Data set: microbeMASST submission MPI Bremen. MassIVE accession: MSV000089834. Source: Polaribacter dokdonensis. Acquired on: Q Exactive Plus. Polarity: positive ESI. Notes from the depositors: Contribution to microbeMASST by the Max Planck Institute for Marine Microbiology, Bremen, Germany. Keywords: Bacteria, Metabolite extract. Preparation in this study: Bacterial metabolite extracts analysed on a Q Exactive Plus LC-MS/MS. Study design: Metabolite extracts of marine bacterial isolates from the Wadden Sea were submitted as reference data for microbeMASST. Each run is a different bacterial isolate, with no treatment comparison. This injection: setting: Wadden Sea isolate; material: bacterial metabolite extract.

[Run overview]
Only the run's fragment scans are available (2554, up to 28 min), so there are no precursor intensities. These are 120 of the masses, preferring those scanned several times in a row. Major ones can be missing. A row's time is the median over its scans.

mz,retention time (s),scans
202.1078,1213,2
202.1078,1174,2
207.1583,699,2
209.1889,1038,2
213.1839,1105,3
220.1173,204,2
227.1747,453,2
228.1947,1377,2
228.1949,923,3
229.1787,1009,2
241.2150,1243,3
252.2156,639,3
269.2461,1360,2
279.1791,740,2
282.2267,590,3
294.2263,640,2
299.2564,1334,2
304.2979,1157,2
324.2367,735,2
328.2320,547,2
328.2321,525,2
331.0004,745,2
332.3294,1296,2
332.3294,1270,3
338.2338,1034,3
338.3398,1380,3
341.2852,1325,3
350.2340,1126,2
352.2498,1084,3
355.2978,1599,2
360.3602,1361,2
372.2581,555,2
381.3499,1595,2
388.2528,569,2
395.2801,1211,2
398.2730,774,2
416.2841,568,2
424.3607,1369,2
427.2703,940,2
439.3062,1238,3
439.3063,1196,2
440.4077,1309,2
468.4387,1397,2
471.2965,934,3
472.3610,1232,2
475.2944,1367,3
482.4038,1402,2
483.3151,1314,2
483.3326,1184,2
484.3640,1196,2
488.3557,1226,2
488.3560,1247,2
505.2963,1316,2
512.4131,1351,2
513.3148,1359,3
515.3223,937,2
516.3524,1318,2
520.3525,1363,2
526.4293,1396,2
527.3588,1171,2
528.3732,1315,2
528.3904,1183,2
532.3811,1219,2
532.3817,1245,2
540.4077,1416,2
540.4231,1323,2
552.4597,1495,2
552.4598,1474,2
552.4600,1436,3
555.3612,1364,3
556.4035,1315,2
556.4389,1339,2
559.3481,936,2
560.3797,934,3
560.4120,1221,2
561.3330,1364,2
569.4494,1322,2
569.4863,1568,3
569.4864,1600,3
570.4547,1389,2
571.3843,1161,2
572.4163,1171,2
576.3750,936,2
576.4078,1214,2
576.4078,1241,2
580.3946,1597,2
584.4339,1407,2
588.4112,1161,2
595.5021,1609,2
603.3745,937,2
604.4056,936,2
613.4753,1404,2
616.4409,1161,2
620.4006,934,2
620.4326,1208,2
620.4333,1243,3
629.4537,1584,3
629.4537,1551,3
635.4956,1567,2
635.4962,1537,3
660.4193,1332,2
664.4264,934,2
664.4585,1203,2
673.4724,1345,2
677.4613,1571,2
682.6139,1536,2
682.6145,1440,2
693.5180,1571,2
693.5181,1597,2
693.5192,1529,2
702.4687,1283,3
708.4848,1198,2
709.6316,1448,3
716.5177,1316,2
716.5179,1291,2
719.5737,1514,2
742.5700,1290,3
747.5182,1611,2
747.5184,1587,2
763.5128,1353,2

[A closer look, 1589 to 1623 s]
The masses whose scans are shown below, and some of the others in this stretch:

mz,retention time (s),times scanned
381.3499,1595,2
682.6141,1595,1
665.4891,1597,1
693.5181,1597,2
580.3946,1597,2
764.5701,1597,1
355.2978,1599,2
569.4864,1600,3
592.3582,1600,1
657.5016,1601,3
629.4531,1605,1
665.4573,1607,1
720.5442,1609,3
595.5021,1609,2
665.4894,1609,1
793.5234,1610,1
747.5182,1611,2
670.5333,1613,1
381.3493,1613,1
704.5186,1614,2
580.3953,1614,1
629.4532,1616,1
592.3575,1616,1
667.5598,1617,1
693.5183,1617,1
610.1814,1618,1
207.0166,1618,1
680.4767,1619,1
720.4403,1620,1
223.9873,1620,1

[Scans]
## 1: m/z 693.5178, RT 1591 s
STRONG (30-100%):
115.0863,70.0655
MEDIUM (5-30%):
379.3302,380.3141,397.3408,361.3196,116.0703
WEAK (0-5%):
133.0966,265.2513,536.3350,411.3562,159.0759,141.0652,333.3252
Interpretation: Fragments with one fitting formula: 116.0703 C5H10NO2+, 115.0863 C5H11N2O+, 70.0655 C4H8N+. Commonly read as 70.0655 (proline immonium), though other structures fit. Formula candidates: C43H69N2O5+ 0.08.

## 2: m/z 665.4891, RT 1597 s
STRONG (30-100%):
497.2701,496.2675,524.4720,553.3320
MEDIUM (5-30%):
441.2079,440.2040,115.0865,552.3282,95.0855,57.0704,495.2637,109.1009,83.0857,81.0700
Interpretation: Losses from the precursor: C2H8NO4P to 524.4720. Fragments with one fitting formula: 115.0865 C5H11N2O+, 109.1009 C8H13+, 95.0855 C7H11+, 83.0857 C6H11+, 81.0700 C6H9+, 57.0704 C4H9+.

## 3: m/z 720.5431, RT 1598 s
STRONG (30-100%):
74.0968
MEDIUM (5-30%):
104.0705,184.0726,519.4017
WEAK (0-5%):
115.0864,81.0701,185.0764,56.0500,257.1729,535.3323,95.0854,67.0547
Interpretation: Fragments with one fitting formula: 104.0705 C4H10NO2+, 74.0968 C4H12N+.

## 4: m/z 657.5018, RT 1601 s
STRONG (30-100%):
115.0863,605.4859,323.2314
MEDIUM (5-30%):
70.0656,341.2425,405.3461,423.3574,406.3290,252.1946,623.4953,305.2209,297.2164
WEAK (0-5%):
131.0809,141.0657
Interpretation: Ion formula probably C36H69N2O8+. Estimated probability 0.78. Likely class: Carboxylic acids and derivatives.
Peak formulas, by exact mass: 70.0656 C4H8N+ | 115.0863 C5H11N2O+ | 131.0809 C5H11N2O2+ | 141.0657 C6H9N2O2+ | 252.1946 C15H26NO2+ | 297.2164 C16H29N2O3+ | 305.2209 C18H29N2O2+ | 323.2314 C18H31N2O3+ | 341.2425 C18H33N2O4+ | 405.3461 C25H45N2O2+ | 423.3574 C25H47N2O3+

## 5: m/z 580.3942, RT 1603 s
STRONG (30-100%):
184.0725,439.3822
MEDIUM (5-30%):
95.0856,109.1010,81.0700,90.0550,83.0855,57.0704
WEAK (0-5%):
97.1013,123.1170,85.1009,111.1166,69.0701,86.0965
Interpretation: The ion is C29H59NO8P+. Estimated probability 0.92. Likely class: Glycerophospholipids. This scan alone may not settle the call.
Peak formulas, by exact mass: 57.0704 C4H9+ | 81.0700 C6H9+ | 83.0855 C6H11+ | 90.0550 C3H8NO2+ | 95.0856 C7H11+ | 97.1013 C7H13+ | 109.1010 C8H13+ | 184.0725 C5H15NO4P+

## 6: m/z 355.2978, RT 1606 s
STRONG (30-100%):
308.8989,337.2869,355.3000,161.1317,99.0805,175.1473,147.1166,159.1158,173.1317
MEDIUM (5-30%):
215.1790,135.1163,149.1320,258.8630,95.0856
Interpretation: The ion is C25H39O+. Estimated probability 0.99.
Chance of each structure: CC(=O)CCC(C)C1CCC2C3CC=C4CC(O)CCC4(C)C3CCC12C as [M+H-H2O]+ (14%) | CC(=O)CCC(C)C1CCC2C3CC(O)C4CC(O)CCC4(C)C3CCC12C as [M+H-2H2O]+ (4%) | none of these (82%)
Peak formulas, by exact mass: 95.0856 C7H11+ | 99.0805 C6H11O+ | 135.1163 C10H15+ | 147.1166 C11H15+ | 149.1320 C11H17+ | 159.1158 C12H15+ (loss of C13H24O) | 161.1317 C12H17+ (loss of C13H22O) | 173.1317 C13H17+ (loss of C12H22O) | 175.1473 C13H19+ (loss of C12H20O) | 215.1790 C16H23+ (loss of C9H16O) | 355.3000 precursor

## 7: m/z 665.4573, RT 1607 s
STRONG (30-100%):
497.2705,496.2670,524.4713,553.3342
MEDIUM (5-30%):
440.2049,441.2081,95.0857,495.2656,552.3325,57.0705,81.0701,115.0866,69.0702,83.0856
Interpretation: Ion formula probably C42H64O4P+. What was isolated is the M+2 isotope of that ion.

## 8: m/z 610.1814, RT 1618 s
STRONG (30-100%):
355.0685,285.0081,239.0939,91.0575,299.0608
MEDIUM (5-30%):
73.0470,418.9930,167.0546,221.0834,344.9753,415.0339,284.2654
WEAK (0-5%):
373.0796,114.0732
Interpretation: Reads as siloxane background ion. Estimated probability 0.95.

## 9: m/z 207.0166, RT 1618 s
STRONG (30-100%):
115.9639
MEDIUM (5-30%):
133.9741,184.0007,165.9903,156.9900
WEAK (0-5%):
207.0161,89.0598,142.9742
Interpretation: Reads as inorganic or metal-containing ion. Estimated probability 0.80.

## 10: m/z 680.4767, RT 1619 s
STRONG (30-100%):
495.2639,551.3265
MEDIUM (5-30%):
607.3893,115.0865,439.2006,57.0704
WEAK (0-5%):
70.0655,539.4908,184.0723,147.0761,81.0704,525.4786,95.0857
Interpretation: Tentatively Tris(2,4-di-tert-butylphenyl)phosphate, CC(C)(C)c1ccc(OP(=O)(Oc2ccc(C(C)(C)C)cc2C(C)(C)C)Oc2ccc(C(C)(C)C)cc2C(C)(C)C)c(C(C)(C)C)c1 (C42H63O4P, [M+NH4]+). Estimated probability 0.62. Likely class: Organic phosphoric acids and derivatives.
Chance of each structure for C42H63O4P [M+NH4]+: Tris(2,4-di-tert-butylphenyl)phosphate, CC(C)(C)c1ccc(OP(=O)(Oc2ccc(C(C)(C)C)cc2C(C)(C)C)Oc2ccc(C(C)(C)C)cc2C(C)(C)C)c(C(C)(C)C)c1 (62%) | none of these (38%)
Peak formulas, by exact mass: 57.0704 C4H9+ | 495.2639 C30H40O4P+ (loss of C12H27N) | 551.3265 C34H48O4P+ (loss of C8H19N) | 607.3893 C38H56O4P+ (loss of C4H11N)

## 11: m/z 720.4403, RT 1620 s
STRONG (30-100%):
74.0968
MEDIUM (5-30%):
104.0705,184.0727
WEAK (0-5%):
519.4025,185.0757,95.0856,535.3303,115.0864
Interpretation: Fragments with one fitting formula: 104.0705 C4H10NO2+, 74.0968 C4H12N+.

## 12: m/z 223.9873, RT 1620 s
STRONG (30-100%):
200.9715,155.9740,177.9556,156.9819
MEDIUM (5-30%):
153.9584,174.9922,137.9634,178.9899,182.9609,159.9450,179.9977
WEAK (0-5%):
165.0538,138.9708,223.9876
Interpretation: Reads as inorganic or metal-containing ion. Estimated probability 0.80.

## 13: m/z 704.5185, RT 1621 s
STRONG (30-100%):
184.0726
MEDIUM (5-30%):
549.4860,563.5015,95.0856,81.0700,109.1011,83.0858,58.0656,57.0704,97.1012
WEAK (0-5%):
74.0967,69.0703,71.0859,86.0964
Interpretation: The ion is C38H75NO8P+. Estimated probability 0.93. Likely class: Glycerophospholipids. This scan alone may not settle the call.
Peak formulas, by exact mass: 57.0704 C4H9+ | 58.0656 C3H8N+ | 69.0703 C5H9+ | 71.0859 C5H11+ | 74.0967 C4H12N+ | 81.0700 C6H9+ | 83.0858 C6H11+ | 86.0964 C5H12N+ | 95.0856 C7H11+ | 97.1012 C7H13+ | 109.1011 C8H13+ | 184.0726 C5H15NO4P+ | 549.4860 C35H65O4+ (loss of C3H10NO4P) | 563.5015 C36H67O4+ (loss of C2H8NO4P)

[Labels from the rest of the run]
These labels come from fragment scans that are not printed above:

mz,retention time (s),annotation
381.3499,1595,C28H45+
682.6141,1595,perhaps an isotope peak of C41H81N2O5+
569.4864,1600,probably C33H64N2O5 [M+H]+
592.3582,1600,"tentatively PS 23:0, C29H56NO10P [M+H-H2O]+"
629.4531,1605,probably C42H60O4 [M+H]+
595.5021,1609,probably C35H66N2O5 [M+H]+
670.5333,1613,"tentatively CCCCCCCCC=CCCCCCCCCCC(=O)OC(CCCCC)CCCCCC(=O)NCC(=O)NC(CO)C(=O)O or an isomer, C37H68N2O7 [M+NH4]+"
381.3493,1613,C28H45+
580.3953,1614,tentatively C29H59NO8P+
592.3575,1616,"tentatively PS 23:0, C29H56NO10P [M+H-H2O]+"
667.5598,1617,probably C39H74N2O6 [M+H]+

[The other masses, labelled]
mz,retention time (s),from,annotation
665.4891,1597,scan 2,no label
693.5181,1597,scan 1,no label
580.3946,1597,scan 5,probably C29H59NO8P+
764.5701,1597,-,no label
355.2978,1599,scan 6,C25H39O+
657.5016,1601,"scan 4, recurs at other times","tentatively C36H69N2O8+ (perhaps background, or a peak's tail)"
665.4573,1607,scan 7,perhaps an isotope peak of C42H64O4P+
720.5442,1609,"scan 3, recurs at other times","no label (perhaps background, or a peak's tail)"
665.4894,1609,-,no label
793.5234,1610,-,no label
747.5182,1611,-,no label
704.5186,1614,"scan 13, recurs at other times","probably C38H75NO8P+ (perhaps background, or a peak's tail)"
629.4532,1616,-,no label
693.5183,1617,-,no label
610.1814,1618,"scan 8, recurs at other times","probably a siloxane background ion (perhaps background, or a peak's tail)"
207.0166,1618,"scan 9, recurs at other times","probably an inorganic or metal-containing ion (perhaps background, or a peak's tail)"
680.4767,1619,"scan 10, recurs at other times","tentatively Tris(2,4-di-tert-butylphenyl)phosphate, C42H63O4P [M+NH4]+, usually a lab contaminant (perhaps background, or a peak's tail)"
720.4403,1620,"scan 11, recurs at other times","no label (perhaps background, or a peak's tail)"
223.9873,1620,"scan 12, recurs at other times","probably an inorganic or metal-containing ion (perhaps background, or a peak's tail)"